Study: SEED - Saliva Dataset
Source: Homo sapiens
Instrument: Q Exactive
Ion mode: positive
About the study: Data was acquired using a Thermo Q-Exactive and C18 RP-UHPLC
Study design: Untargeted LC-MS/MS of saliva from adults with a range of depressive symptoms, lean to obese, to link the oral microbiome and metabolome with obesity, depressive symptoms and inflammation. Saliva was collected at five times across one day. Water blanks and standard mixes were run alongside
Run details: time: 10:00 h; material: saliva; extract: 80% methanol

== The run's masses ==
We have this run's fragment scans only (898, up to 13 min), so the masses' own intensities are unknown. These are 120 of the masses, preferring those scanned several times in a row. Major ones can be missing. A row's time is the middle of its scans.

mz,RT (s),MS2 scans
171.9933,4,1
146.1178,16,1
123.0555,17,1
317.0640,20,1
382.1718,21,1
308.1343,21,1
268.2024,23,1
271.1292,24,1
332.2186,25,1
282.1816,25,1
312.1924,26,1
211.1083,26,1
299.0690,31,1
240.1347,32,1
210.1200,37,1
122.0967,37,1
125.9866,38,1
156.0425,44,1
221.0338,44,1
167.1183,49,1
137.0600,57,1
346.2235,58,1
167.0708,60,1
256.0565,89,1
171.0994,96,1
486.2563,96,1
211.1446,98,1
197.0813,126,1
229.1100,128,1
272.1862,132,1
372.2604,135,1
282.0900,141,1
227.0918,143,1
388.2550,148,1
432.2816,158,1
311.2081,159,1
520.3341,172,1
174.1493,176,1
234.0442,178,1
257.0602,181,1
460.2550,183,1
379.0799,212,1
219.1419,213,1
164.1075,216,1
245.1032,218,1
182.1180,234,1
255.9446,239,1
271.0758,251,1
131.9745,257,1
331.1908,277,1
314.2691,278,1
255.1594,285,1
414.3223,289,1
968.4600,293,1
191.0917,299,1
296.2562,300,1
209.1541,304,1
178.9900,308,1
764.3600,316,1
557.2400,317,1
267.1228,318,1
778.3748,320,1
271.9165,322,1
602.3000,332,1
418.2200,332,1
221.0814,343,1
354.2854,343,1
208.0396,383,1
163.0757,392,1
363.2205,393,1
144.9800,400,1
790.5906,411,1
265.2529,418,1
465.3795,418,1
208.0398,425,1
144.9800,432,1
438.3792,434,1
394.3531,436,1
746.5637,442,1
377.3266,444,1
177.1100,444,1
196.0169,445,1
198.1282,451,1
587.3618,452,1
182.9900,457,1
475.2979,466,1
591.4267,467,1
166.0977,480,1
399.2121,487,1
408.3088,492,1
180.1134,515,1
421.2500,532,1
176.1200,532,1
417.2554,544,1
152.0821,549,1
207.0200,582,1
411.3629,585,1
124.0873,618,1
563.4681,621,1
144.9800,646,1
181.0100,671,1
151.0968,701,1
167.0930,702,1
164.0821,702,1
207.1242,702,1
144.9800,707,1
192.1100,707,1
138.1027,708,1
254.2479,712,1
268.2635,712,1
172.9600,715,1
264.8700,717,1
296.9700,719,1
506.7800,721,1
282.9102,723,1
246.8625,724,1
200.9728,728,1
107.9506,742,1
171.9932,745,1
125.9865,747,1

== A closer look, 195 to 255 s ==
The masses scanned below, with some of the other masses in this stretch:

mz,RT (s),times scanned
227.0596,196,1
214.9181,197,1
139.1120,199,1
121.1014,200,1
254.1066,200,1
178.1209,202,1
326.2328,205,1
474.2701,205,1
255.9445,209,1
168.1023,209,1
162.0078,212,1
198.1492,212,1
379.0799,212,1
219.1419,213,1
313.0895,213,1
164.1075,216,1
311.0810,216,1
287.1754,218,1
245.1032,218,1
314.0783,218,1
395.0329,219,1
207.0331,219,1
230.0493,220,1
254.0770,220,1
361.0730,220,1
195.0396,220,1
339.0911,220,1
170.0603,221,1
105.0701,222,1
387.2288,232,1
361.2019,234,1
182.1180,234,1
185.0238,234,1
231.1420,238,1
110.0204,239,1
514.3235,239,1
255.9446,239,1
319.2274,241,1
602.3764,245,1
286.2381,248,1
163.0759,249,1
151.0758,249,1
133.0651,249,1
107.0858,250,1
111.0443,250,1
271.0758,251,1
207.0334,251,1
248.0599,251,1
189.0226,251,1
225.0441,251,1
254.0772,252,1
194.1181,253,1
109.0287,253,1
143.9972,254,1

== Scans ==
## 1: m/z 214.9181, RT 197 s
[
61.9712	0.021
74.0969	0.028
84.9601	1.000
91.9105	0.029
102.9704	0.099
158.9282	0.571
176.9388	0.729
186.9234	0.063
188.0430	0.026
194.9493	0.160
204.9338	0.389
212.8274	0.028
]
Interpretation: Reads as inorganic or metal-containing ion.

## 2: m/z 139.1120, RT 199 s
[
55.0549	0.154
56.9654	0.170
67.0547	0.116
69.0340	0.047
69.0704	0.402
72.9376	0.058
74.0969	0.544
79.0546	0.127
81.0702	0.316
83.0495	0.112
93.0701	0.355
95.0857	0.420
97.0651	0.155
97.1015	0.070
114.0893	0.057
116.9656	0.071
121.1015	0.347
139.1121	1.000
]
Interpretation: Neutral losses: H2O to 121.1015, C3H6 to 97.0651, C2H6O to 93.0701, C4H8 to 83.0495. Fragment formulas: 121.1015 C9H13+, 97.0651 C6H9O+, 95.0857 C7H11+, 93.0701 C7H9+, 81.0702 C6H9+, 69.0704 C5H9+. Composition C9H15O+; not identified further.
Candidates, with the chance of each: Trans,cis-2,6-Nonadienal, CCC=CCCC=CC=O as [M+H]+: 0.10; 4-Hydroxynonenal, CCCCCC(O)C=CC=O as [M+H-H2O]+: 0.05; 2-prop-2-enylcyclohexan-1-one, C=CCC1CCCCC1=O as [M+H]+: 0.03; other: 0.82

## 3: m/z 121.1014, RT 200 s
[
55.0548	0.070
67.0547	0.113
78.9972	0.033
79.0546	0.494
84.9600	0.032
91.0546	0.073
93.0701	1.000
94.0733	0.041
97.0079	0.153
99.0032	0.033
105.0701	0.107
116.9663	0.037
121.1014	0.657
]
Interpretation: Assigned ions: 93.0701 C7H9+, 79.0546 C6H7+. Composition C9H13+; not identified further.

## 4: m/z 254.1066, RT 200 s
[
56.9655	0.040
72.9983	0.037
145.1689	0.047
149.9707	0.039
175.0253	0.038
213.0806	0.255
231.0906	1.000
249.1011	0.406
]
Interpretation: Reads as metal adduct ion.

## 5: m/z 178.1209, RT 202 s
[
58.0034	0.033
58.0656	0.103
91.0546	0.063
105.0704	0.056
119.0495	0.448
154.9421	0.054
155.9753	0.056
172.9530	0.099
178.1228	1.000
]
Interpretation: Peaks explained: 119.0495 C8H7O+, 105.0704 C8H9+, 91.0546 C7H7+, 58.0656 C3H8N+. Likely formula C11H15NO ([M+H]+, ion C11H16NO+).

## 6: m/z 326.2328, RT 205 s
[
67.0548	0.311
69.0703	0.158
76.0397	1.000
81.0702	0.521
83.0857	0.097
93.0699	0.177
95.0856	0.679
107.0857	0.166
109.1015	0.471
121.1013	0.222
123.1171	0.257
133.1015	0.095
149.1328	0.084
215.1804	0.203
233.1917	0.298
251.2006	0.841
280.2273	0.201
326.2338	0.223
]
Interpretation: Neutral losses: CH2O2 to 280.2273, C2H5NO2 to 251.2006. Tentatively the lipid FA 16:2;O amide of glycine (C18H31NO4, [M+H]+).

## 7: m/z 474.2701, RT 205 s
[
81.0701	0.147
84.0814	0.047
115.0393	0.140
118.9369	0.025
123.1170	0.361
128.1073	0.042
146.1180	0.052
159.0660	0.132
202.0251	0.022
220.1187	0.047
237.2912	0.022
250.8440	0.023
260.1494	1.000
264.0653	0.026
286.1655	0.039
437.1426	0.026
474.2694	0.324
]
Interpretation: Assigned ions: 260.1494 C12H22NO5+, 159.0660 C7H11O4+, 146.1180 C7H16NO2+, 123.1170 C9H15+, 115.0393 C5H7O3+, 81.0701 C6H9+. Likely formula C23H39NO9 ([M+H]+, ion C23H40NO9+). Likely class: Carboxylic acids and derivatives.
Candidates for C23H39NO9 [M+H]+, with the chance of each: COC(=O)CCC(=O)OCCOCCN1C(C)(C)CC(OC(=O)CCC(=O)OC)CC1(C)C (in silico): 0.22; other: 0.78

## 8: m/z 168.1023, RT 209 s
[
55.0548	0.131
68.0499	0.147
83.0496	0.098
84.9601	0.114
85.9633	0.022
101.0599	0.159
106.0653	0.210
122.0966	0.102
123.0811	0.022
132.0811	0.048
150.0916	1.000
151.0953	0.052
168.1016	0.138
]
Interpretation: Fragment formulas: 150.0916 C9H12NO+, 106.0653 C7H8N+. Likely formula C9H13NO2 ([M+H]+, ion C9H14NO2+).
Candidates for C9H13NO2 [M+H]+, with the chance of each: 5-pyrrol-1-ylpentanoic acid, O=C(O)CCCCn1cccc1: 0.45; 3-methyl-4-(1H-pyrrol-2-yl)butanoic acid, CC(CC(=O)O)Cc1ccc[nH]1: 0.07; 3-methyl-4-(1H-pyrrol-3-yl)butanoic acid, CC(CC(=O)O)Cc1cc[nH]c1: 0.05; 3-methyl-4-pyrrol-1-ylbutanoic acid, CC(CC(=O)O)Cn1cccc1: 0.04; other: 0.39

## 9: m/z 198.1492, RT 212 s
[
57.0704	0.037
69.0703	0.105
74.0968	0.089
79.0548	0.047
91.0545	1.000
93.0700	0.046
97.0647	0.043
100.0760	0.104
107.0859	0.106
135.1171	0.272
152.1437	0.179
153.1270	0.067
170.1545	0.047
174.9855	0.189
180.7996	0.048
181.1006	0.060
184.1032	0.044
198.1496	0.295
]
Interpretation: Assigned ions: 152.1437 C10H18N+, 135.1171 C10H15+, 91.0545 C7H7+. Composition C11H20NO2+; not identified further.

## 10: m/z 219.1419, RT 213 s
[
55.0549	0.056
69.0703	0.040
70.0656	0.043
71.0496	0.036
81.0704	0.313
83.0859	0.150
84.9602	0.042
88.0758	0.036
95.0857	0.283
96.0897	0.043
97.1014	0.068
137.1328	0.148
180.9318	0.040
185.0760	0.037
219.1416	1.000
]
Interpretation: Small ions: 97.1014 C7H13+, 83.0859 C6H11+, 71.0496 C4H7O+, 69.0703 C5H9+, 55.0549 C4H7+.

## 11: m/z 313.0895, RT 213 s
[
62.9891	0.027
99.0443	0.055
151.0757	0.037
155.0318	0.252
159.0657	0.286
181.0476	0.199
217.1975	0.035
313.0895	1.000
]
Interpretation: Assigned product ions: 181.0476 C7H10NaO4+, 159.0657 C7H11O4+, 155.0318 C5H8NaO4+, 151.0757 C9H11O2+, 99.0443 C5H7O2+. Likely formula C12H18O8 ([M+Na]+, ion C12H18NaO8+).
Candidates for C12H18O8 [M+Na]+, with the chance of each: COC(=O)CCC(=O)OCCOC(=O)CCC(=O)OC: 0.17; 2-(2-acetyloxypropanoyloxy)ethyl 2-acetyloxypropanoate, CC(=O)OC(C)C(=O)OCCOC(=O)C(C)OC(C)=O: 0.11; 2,3-diacetyloxypropyl 2-acetyloxypropanoate, CC(=O)OCC(COC(=O)C(C)OC(C)=O)OC(C)=O: 0.10; 2-(3-acetyloxypropanoyloxy)ethyl 3-acetyloxypropanoate, CC(=O)OCCC(=O)OCCOC(=O)CCOC(C)=O: 0.09; other: 0.53

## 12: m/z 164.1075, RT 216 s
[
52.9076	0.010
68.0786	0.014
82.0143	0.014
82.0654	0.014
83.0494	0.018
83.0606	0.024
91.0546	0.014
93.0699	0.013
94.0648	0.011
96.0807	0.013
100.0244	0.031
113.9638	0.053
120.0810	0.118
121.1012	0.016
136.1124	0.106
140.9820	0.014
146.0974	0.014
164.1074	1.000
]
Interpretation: Fragment formulas: 136.1124 C9H14N+, 120.0810 C8H10N+. Composition C10H14NO+; not identified further.

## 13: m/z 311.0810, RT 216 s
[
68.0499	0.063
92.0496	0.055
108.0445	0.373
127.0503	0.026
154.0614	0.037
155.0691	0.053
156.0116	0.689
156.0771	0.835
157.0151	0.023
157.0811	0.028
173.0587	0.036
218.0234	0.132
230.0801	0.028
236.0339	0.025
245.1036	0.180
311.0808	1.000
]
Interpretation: Fragment formulas: 245.1036 C12H13N4O2+, 218.0234 C6H8N3O4S+, 156.0771 C6H10N3O2+, 156.0116 C6H6NO2S+, 108.0445 C6H6NO+, 92.0496 C6H6N+. Sulfadimethoxine, C12H14N4O4S, [M+H]+, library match (level 2). SMILES COc1cc(NS(=O)(=O)c2ccc(N)cc2)nc(OC)n1 Ambiguous: Sulfadoxine (COc1ncnc(NS(=O)(=O)c2ccc(N)cc2)c1OC) fits too. Belongs to Benzenoids > Benzene and substituted derivatives.

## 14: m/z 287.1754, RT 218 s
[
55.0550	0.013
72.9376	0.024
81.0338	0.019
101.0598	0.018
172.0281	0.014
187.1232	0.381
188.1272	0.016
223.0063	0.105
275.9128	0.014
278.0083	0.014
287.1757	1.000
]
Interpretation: Composition C17H23N2O2+; not identified further.

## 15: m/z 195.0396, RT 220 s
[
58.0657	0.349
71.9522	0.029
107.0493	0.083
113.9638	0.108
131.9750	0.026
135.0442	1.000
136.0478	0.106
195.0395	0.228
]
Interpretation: No annotation.

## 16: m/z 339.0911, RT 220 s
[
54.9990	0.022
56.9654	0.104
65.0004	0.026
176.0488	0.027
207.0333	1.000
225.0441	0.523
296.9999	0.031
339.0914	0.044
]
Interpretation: Reads as siloxane background ion.

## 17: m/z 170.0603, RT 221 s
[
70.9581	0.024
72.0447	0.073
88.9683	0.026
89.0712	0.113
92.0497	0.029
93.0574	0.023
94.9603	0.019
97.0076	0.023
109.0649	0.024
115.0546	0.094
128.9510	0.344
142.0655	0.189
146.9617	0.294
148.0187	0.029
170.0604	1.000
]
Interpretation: Neutral losses: CO to 142.0655. Peaks explained: 142.0655 C10H8N+, 115.0546 C9H7+. Composition C11H8NO+; not identified further.

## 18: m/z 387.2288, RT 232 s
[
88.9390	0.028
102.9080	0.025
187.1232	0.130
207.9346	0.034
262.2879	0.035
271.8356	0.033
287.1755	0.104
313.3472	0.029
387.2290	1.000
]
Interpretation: Peaks explained: 287.1755 C17H23N2O2+, 187.1232 C12H15N2+. Tentative composition C22H31N2O4+.

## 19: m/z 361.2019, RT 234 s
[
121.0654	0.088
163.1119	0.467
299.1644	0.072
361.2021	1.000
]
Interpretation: Peaks explained: 163.1119 C11H15O+, 121.0654 C8H9O+. C21H28O5, seen as [M+H]+; assigned to Cortisone, CC12CCC(=O)C=C1CCC1C2C(=O)CC2(C)C1CCC2(O)C(=O)CO.
Candidates for C21H28O5 [M+H]+, with the chance of each: Cortisone, CC12CCC(=O)C=C1CCC1C2C(=O)CC2(C)C1CCC2(O)C(=O)CO: 0.92; other: 0.08

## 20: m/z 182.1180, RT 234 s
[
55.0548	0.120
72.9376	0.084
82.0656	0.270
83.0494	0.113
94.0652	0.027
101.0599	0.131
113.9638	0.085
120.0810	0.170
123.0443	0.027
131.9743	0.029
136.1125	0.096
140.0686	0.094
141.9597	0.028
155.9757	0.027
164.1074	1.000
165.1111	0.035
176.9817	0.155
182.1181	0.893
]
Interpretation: Fragments: 164.1074 C10H14NO+, 120.0810 C8H10N+, 101.0599 C5H9O2+, 83.0494 C5H7O+, 82.0656 C5H8N+, 55.0548 C4H7+. Likely formula C10H15NO2 ([M+H]+, ion C10H16NO2+).
Candidates for C10H15NO2 [M+H]+, with the chance of each: Cc1cccn1CCCCC(=O)O (in silico): 0.06; 5-(3-methyl-1H-pyrrol-2-yl)pentanoic acid, Cc1cc[nH]c1CCCCC(=O)O: 0.05; 5-(3-methylpyrrol-1-yl)pentanoic acid, Cc1ccn(CCCCC(=O)O)c1: 0.05; other: 0.84

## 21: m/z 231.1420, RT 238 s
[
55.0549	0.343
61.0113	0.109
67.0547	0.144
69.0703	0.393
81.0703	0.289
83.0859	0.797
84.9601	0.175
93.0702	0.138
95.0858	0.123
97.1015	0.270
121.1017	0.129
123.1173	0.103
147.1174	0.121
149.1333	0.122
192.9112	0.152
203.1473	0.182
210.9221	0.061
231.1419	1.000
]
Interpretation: Peaks explained: 83.0859 C6H11+, 69.0703 C5H9+, 55.0549 C4H7+. Composition C12H23O2S+; not identified further.

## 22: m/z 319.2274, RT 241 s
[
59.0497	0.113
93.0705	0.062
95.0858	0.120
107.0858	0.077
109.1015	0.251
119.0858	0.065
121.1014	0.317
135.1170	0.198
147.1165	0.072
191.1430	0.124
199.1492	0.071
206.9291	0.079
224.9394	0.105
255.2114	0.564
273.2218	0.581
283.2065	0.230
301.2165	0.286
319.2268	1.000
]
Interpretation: Assigned ions: 273.2218 C19H29O+, 255.2114 C19H27+. Likely formula C20H30O3 ([M+H]+, ion C20H31O3+). Likely class: Prenol lipids.
Candidates, with the chance of each: Isosteviol, CC12CCC3C(CCC4C(C)(C(=O)O)CCCC34C)(CC1=O)C2 as [M+H]+: 0.23; Steviol, C=C1CC23CCC4C(C)(C(=O)O)CCCC4(C)C2CCC1(O)C3 as [M+H]+: 0.12; C=C1CCC2C(C)(C(=O)O)CCCC2(C)C1CCC(=CCO)CO as [M+H-H2O]+: 0.08; other: 0.57

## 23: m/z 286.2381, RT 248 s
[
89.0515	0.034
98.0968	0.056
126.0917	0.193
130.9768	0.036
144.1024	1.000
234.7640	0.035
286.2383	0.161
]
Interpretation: Assigned ions: 144.1024 C7H14NO2+, 126.0917 C7H12NO+, 98.0968 C6H12N+. Composition C16H32NO3+; not identified further.

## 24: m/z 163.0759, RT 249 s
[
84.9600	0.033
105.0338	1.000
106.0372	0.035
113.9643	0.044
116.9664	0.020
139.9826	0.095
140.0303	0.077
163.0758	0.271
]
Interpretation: Composition C10H11O2+; not identified further.
Candidates, with the chance of each: 3-hydroxypropyl benzoate, O=C(OCCCO)c1ccccc1 as [M+H-H2O]+: 0.05; Benzoylacetone, CC(=O)CC(=O)c1ccccc1 as [M+H]+: 0.05; Allyl benzoate, C=CCOC(=O)c1ccccc1 as [M+H]+: 0.04; other: 0.86

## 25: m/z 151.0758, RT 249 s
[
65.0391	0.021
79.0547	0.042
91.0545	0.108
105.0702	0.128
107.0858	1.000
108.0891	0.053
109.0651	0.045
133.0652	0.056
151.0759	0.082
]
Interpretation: Fragments: 133.0652 C9H9O+, 107.0858 C8H11+, 105.0702 C8H9+, 91.0545 C7H7+. Likely formula C9H10O2 ([M+H]+, ion C9H11O2+). Likely class: Benzene and substituted derivatives.
Candidates for C9H10O2 [M+H]+, with the chance of each: 3,4-Dimethylbenzoic acid, Cc1ccc(C(=O)O)cc1C: 0.23; Hydrocinnamic acid, O=C(O)CCc1ccccc1: 0.09; 3,5-dimethylbenzoic acid, Cc1cc(C)cc(C(=O)O)c1: 0.08; 2,3-dimethylbenzoic acid, Cc1cccc(C(=O)O)c1C: 0.07; 2,4-dimethylbenzoic acid, Cc1ccc(C(=O)O)c(C)c1: 0.05; other: 0.48

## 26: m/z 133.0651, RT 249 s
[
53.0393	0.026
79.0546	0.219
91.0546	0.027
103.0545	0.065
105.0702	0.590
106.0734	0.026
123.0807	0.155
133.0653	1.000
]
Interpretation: Comes out with scan 25, and the two masses fit one molecule, C9H10O2, as [M+H]+ there and [M+H-H2O]+ here. The ion is then C9H9O+.

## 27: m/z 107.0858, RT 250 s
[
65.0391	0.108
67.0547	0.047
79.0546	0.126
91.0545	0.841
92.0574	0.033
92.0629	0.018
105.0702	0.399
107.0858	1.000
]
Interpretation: Fragment formulas: 91.0545 C7H7+, 79.0546 C6H7+, 67.0547 C5H7+, 65.0391 C5H5+. Composition C8H11+; not identified further.

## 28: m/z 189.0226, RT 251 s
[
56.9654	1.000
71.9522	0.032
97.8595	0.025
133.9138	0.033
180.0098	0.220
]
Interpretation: Reads as inorganic or metal-containing ion.

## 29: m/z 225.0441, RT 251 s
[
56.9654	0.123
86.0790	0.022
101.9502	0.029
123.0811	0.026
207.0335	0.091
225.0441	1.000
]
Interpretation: Neutral losses: H2O to 207.0335.

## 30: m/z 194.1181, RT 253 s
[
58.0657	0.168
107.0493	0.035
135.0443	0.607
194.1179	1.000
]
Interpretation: Neutral losses: C3H9N to 135.0443. Assigned product ions: 135.0443 C8H7O2+, 107.0493 C7H7O+, 58.0657 C3H8N+. Tentatively (4-carboxyphenyl)methyl-trimethylazanium, C[N+](C)(C)Cc1ccc(C(=O)O)cc1 (C11H16NO2, [M]+).
Candidates for C11H16NO2 [M]+, with the chance of each: (4-carboxyphenyl)methyl-trimethylazanium, C[N+](C)(C)Cc1ccc(C(=O)O)cc1: 0.58; (3-carboxyphenyl)methyl-trimethylazanium, C[N+](C)(C)Cc1cccc(C(=O)O)c1: 0.06; other: 0.36

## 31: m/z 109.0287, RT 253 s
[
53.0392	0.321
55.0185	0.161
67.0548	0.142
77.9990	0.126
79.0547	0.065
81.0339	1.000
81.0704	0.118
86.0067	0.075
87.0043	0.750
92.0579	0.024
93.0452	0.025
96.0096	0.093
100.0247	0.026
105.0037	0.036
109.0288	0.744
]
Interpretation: Peaks explained: 81.0339 C5H5O+, 55.0185 C3H3O+, 53.0392 C4H5+. Composition C6H5O2+; not identified further.
Candidates, with the chance of each: 1,4-benzoquinone, O=C1C=CC(=O)C=C1 as [M+H]+: 0.27; 5-Hydroxymethyl-2-furancarboxaldehyde, O=Cc1ccc(CO)o1 as [M+H-H2O]+: 0.10; 1,2-Benzoquinone, O=C1C=CC=CC1=O as [M+H]+: 0.06; other: 0.57

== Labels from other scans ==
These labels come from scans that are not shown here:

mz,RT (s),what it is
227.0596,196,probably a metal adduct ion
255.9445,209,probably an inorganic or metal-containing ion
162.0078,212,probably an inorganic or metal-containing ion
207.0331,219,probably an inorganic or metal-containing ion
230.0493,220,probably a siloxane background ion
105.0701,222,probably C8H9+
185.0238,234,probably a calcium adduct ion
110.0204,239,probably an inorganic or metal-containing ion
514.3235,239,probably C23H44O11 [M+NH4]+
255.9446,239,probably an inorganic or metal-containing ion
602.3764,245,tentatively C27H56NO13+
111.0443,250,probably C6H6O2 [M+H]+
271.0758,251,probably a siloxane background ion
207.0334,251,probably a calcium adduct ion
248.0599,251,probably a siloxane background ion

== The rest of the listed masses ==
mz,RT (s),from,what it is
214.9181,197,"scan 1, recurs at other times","probably an inorganic or metal-containing ion (perhaps background, or a peak's tail)"
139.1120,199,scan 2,C9H15O+
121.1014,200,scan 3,C9H13+
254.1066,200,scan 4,probably a metal adduct ion
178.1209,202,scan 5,probably C11H15NO [M+H]+
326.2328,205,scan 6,"tentatively FA 16:2;O amide of glycine, C18H31NO4 [M+H]+"
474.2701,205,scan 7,probably C23H39NO9 [M+H]+
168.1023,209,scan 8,probably C9H13NO2 [M+H]+
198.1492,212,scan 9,C11H20NO2+
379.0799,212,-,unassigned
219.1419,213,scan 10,unassigned
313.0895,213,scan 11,probably C12H18O8 [M+Na]+
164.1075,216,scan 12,C10H14NO+
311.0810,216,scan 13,"putatively Sulfadimethoxine or an isomer, C12H14N4O4S [M+H]+, often an added standard"
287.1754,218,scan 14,C17H23N2O2+
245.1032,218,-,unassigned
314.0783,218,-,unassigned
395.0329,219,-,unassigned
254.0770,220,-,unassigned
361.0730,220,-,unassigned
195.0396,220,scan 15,unassigned
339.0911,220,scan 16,probably a siloxane background ion
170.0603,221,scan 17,probably C11H8NO+
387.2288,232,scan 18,tentatively C22H31N2O4+
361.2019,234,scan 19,"Cortisone, C21H28O5 [M+H]+"
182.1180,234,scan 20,probably C10H15NO2 [M+H]+
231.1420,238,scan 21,C12H23O2S+
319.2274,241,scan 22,probably C20H30O3 [M+H]+
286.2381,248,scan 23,C16H32NO3+
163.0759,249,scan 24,C10H11O2+
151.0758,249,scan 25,probably C9H10O2 [M+H]+
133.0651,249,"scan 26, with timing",probably [M+H-H2O]+ of the molecule that gives 151.0758 (C9H10O2)
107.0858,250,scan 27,C8H11+
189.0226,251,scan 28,probably an inorganic or metal-containing ion
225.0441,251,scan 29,unassigned
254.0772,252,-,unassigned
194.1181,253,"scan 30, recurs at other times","tentatively (4-carboxyphenyl)methyl-trimethylazanium, C11H16NO2 [M]+, usually a lab contaminant (perhaps background, or a peak's tail)"
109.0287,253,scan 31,C6H5O2+
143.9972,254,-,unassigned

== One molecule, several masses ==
- At 249 s, 2 masses probably come from one molecule, C9H10O2: 151.0758 [M+H]+ and 133.0651 [M+H-H2O]+.